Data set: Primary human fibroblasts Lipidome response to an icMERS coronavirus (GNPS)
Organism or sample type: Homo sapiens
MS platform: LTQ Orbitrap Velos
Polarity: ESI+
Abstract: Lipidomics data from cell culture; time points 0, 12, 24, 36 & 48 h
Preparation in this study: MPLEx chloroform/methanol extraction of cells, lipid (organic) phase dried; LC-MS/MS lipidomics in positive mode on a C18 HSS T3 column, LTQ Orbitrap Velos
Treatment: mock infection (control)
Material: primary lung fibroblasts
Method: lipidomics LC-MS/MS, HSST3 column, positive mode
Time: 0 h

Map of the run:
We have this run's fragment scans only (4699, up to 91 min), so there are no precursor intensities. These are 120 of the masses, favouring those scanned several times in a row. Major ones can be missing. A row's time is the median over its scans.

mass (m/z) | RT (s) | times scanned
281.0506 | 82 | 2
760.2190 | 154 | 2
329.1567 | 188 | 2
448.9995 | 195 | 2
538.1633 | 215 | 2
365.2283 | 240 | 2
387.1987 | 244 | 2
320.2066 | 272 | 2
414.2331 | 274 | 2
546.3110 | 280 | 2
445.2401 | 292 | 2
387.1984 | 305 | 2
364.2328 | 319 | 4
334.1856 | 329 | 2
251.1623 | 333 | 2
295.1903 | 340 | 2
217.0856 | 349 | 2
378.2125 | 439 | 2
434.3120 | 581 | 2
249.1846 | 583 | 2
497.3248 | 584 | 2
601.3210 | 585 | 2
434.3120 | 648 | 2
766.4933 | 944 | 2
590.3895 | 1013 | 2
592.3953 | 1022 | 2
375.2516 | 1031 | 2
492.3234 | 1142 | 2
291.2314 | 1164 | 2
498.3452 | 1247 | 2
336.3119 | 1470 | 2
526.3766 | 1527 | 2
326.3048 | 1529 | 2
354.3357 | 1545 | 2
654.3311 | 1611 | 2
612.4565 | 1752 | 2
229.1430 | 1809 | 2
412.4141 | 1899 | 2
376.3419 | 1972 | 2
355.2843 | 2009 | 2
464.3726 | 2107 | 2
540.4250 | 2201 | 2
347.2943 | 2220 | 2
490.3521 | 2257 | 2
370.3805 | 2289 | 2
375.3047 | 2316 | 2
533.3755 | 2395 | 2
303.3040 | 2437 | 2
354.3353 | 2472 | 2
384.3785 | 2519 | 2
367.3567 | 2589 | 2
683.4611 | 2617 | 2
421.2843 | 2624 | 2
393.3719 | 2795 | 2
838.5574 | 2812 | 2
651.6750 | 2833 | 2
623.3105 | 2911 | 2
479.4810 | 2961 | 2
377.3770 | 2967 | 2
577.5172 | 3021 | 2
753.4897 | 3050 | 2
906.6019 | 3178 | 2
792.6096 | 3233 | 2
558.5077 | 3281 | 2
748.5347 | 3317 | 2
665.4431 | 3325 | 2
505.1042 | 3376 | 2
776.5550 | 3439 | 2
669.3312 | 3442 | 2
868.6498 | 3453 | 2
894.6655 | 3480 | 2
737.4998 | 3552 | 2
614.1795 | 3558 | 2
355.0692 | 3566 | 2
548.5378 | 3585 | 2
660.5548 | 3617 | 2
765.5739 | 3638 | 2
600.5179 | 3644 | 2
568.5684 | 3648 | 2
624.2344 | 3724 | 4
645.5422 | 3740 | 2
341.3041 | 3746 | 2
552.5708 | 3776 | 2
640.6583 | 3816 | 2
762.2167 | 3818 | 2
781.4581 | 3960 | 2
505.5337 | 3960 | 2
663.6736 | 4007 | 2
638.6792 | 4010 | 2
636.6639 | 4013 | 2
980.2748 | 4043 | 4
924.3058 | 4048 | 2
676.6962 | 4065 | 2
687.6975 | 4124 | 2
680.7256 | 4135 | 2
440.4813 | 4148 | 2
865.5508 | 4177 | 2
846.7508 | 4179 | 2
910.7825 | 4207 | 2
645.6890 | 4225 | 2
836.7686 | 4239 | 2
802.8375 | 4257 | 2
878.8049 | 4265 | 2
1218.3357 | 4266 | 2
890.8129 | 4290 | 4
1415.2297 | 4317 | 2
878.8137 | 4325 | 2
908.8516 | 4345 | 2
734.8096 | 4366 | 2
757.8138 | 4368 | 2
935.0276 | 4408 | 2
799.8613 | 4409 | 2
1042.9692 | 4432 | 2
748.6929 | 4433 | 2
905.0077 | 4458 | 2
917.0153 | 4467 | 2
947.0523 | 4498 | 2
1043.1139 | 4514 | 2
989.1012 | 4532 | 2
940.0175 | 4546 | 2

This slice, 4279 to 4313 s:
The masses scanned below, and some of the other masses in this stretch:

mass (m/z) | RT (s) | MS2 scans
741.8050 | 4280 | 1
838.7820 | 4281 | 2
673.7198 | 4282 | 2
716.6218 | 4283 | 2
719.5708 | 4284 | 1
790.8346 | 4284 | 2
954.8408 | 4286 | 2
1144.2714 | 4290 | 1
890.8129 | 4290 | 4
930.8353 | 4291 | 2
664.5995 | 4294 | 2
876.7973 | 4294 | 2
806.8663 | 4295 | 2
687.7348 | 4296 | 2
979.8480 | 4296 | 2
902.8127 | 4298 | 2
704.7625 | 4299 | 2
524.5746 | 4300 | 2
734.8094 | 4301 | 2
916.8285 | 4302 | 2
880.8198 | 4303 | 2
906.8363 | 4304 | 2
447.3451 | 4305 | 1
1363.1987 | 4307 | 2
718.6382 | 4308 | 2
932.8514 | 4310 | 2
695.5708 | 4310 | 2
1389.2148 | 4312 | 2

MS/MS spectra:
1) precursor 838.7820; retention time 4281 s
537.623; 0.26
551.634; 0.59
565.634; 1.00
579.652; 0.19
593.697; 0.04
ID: Ion formula C52H104NO6+; adduct and structure open. This scan alone may not settle the call.

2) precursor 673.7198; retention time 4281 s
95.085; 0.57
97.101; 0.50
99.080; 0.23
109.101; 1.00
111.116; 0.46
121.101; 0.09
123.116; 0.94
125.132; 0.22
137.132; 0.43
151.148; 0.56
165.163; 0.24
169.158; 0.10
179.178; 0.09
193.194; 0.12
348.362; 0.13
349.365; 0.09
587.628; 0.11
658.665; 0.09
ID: Fragments with one fitting formula: 165.163 C12H21+, 151.148 C11H19+, 137.132 C10H17+, 125.132 C9H17+, 123.116 C9H15+, 121.101 C9H13+, 111.116 C8H15+, 109.101 C8H13+, 97.101 C7H13+, 95.085 C7H11+. Formula candidates: C47H93O+ 0.44. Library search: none.

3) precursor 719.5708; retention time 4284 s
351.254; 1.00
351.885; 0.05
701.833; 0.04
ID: Tentative composition C49H76NaO2+. Another ion of the same compound would help confirm this. Much of the strong signal is not assigned to this ion.

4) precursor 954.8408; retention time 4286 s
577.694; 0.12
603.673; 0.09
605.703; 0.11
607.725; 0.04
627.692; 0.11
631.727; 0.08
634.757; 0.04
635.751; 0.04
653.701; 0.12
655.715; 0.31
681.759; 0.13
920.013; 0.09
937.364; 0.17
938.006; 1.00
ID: Ion formula C61H112NO6+; adduct and structure open. This scan alone may not settle the call. Much of the strong signal is not assigned to this ion.

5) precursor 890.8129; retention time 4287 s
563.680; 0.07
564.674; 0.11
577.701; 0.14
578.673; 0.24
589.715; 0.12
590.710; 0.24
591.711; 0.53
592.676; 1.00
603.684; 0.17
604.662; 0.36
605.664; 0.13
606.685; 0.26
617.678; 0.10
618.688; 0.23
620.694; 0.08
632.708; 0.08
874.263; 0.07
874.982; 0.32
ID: Tentative composition C56H108NO6+.

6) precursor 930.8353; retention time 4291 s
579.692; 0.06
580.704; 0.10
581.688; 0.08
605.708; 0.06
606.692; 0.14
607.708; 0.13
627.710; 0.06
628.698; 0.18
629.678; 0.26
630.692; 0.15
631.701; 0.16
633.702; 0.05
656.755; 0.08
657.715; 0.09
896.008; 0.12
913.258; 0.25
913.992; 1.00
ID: Tentative composition C59H110NO6+. What was isolated is the M+2 isotope of that ion.

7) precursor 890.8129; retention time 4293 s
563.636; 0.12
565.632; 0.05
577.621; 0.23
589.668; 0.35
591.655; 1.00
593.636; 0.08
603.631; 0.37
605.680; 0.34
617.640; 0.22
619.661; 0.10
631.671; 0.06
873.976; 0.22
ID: Tentative composition C56H108NO6+. This scan alone may not settle the call.

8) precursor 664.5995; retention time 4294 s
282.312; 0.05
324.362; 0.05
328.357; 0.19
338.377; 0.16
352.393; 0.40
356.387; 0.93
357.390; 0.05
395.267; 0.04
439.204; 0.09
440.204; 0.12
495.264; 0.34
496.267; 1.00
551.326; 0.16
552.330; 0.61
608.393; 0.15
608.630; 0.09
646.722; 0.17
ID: Reads as inorganic or metal-containing ion. This scan alone may not settle the call. Estimated probability 0.66.

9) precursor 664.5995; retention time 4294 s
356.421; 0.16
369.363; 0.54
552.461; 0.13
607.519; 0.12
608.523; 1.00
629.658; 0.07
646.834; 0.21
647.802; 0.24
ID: Reads as inorganic or metal-containing ion. This scan alone may not settle the call. Estimated probability 0.68.

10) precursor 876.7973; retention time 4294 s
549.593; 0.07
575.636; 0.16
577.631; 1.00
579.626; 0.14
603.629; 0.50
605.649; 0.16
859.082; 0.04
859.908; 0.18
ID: Ion formula C55H106NO6+; adduct and structure open. Estimated probability 0.90. Class: Glycerolipids. This scan alone may not settle the call.
Annotated peaks: 577.631 C40H81O+; 549.593 C38H77O+

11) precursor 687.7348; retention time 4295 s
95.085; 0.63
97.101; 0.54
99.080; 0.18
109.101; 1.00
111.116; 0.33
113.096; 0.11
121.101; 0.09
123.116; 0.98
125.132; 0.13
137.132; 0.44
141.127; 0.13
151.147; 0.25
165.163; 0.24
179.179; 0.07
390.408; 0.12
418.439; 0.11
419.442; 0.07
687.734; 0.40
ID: Fragments with one fitting formula: 165.163 C12H21+, 151.147 C11H19+, 137.132 C10H17+, 125.132 C9H17+, 123.116 C9H15+, 121.101 C9H13+, 111.116 C8H15+, 109.101 C8H13+, 97.101 C7H13+, 95.085 C7H11+. Formula candidates: C48H95O+ 0.39. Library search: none.

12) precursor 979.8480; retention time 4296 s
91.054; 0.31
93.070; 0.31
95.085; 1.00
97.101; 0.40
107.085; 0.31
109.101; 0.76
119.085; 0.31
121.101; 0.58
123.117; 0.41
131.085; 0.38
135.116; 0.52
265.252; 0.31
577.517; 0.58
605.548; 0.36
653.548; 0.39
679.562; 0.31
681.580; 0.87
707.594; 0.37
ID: Tentative composition C67H111O4+.
Annotated peaks: 707.594 C47H79O4+; 681.580 C45H77O4+; 679.562 C45H75O4+; 653.548 C43H73O4+; 605.548 C39H73O4+; 577.517 C37H69O4+; 265.252 C18H33O+; 135.116 C10H15+; 131.085 C10H11+; 123.117 C9H15+; 121.101 C9H13+; 119.085 C9H11+; 109.101 C8H13+; 107.085 C8H11+; 97.101 C7H13+; 95.085 C7H11+; 93.070 C7H9+; 91.054 C7H7+

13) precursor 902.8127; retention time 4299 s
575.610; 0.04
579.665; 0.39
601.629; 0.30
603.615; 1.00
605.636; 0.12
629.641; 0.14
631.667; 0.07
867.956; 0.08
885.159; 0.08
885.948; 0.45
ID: Tentative composition C57H108NO6+.

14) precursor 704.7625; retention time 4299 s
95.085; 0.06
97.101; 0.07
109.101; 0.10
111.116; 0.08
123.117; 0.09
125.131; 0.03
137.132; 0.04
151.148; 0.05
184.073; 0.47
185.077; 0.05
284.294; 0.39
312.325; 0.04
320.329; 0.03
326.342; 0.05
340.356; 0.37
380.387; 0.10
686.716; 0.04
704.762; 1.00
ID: Fragments with one fitting formula: 151.148 C11H19+, 137.132 C10H17+, 125.131 C9H17+, 123.117 C9H15+, 111.116 C8H15+, 109.101 C8H13+, 97.101 C7H13+, 95.085 C7H11+. No confident formula. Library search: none.

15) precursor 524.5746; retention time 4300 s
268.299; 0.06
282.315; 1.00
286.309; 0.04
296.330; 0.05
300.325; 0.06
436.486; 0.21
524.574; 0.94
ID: Ion C35H74NO+, likely [M]+ of C35H74NO; structure open. Estimated probability 0.76.
Annotated peaks: 524.574 precursor; 436.486 C30H62N+ (loss of C5H12O); 300.325 C19H42NO+; 296.330 C20H42N+; 286.309 C18H40NO+; 282.315 C19H40N+; 268.299 C18H38N+

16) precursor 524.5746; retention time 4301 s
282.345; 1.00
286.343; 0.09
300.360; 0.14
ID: Ion formula C35H74NO+; adduct and structure open. This scan alone may not settle the call.

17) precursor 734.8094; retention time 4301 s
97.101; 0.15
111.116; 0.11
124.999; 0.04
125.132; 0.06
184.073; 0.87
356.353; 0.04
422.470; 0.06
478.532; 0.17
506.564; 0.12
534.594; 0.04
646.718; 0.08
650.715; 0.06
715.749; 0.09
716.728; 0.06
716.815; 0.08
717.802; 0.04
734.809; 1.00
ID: Fragments with one fitting formula: 125.132 C9H17+, 111.116 C8H15+, 97.101 C7H13+. No confident formula. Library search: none.

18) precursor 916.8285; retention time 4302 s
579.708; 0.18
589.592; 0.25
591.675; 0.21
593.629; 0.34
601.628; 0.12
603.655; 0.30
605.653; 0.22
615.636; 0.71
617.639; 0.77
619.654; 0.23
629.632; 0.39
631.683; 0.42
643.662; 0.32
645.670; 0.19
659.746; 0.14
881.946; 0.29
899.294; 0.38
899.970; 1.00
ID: Tentative composition C58H110NO6+.

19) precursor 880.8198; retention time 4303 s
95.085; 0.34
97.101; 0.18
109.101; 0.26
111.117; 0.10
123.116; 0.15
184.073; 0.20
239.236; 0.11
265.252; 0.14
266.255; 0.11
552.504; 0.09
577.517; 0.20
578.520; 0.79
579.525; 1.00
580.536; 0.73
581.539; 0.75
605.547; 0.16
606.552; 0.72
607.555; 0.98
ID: Tentative composition C55H108NO6+. What was isolated is the M+2 isotope of that ion. Estimated probability 0.60.

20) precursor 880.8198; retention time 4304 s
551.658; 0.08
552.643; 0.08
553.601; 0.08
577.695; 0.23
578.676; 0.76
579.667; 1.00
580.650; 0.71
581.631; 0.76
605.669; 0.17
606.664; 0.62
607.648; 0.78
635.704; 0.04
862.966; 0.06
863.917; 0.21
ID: Tentative composition C55H108NO6+. What was isolated is the M+2 isotope of that ion.

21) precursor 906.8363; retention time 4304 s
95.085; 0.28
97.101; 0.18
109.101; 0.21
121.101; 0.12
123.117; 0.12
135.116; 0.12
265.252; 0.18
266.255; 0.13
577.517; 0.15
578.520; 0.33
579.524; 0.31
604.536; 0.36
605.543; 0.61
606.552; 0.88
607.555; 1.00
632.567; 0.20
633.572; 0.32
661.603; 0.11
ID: Fragments with one fitting formula: 135.116 C10H15+, 123.117 C9H15+, 121.101 C9H13+, 109.101 C8H13+, 97.101 C7H13+, 95.085 C7H11+. No confident formula. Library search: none.

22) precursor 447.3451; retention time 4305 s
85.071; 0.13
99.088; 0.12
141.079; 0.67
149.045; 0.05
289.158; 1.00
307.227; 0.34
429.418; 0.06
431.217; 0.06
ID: Tentative composition C28H47O4+. This scan alone may not settle the call. Much of the strong signal is not assigned to this ion.

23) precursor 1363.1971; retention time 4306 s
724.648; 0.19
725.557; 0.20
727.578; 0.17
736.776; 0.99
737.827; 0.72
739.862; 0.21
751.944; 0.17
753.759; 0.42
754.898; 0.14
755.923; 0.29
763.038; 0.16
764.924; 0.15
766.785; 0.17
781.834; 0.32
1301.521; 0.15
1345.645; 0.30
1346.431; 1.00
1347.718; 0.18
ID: Tentative composition C94H156NO4+. Another ion of the same compound would help confirm this. Much of the strong signal is not assigned to this ion.

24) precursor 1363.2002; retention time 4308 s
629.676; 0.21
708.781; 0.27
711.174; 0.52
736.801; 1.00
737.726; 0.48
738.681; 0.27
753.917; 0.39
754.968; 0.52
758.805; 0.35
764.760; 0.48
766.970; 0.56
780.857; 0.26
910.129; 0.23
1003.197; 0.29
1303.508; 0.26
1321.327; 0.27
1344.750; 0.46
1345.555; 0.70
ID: Ion formula C94H156NO4+; adduct and structure open. Another ion of the same compound would help confirm this. Much of the strong signal is not assigned to this ion.

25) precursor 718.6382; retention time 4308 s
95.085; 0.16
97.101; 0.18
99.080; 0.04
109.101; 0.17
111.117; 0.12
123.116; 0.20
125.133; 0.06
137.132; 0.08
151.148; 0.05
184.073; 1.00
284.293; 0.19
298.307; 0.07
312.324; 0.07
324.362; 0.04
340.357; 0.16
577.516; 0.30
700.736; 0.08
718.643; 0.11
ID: Fragments with one fitting formula: 151.148 C11H19+, 137.132 C10H17+, 125.133 C9H17+, 123.116 C9H15+, 111.117 C8H15+, 109.101 C8H13+, 97.101 C7H13+, 95.085 C7H11+. No confident formula. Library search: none.

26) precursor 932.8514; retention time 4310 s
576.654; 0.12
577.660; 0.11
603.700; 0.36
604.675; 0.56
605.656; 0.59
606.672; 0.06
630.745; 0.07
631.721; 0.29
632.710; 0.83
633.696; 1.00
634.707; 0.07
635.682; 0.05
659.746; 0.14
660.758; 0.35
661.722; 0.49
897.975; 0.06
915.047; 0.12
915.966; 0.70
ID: Tentative composition C59H112NO6+. What was isolated is the M+2 isotope of that ion.

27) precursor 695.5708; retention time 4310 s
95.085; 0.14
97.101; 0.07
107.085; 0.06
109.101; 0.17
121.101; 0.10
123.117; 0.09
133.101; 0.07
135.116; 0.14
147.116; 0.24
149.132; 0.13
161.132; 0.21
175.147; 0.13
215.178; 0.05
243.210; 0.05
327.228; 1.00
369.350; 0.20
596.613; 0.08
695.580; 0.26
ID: Probably CE 20:4, C47H76O2, as [M+Na]+. Estimated probability 0.76.
Annotated peaks: 327.228 C20H32NaO2+; 243.210 C18H27+; 215.178 C16H23+; 175.147 C13H19+; 161.132 C12H17+; 149.132 C11H17+; 147.116 C11H15+; 135.116 C10H15+; 133.101 C10H13+; 123.117 C9H15+; 121.101 C9H13+; 109.101 C8H13+; 107.085 C8H11+; 97.101 C7H13+; 95.085 C7H11+

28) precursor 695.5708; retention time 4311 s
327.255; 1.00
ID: Ion formula C47H76NaO2+; adduct and structure open. This scan alone may not settle the call.

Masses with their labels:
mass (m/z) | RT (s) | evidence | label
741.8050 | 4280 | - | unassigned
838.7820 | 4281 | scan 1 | probably C52H104NO6+
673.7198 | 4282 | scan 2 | unassigned
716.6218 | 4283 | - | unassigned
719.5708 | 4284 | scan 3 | tentatively C49H76NaO2+ (the spectrum may be mixed)
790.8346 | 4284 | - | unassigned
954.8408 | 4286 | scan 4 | probably C61H112NO6+ (the spectrum may be mixed)
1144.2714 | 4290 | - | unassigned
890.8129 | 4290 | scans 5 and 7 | tentatively C56H108NO6+
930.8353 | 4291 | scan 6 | perhaps an isotope peak of C59H110NO6+
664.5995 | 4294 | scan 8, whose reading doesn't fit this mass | unassigned
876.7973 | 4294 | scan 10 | probably C55H106NO6+
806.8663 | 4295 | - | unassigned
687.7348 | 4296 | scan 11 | unassigned
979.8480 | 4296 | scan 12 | tentatively C67H111O4+
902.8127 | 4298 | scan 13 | tentatively C57H108NO6+
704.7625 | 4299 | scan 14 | unassigned
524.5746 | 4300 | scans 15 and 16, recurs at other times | probably C35H74NO [M]+ (perhaps background, or a peak's tail)
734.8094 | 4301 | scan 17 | unassigned
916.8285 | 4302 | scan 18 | tentatively C58H110NO6+
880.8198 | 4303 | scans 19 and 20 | perhaps an isotope peak of C55H108NO6+
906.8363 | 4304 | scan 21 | unassigned
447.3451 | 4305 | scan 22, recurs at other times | tentatively C28H47O4+ (the spectrum may be mixed) (perhaps background, or a peak's tail)
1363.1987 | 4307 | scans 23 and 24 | tentatively C94H156NO4+ (the spectrum may be mixed)
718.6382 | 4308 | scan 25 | unassigned
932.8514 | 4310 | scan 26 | perhaps an isotope peak of C59H112NO6+
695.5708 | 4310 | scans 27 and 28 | likely CE 20:4, C47H76O2 [M+Na]+
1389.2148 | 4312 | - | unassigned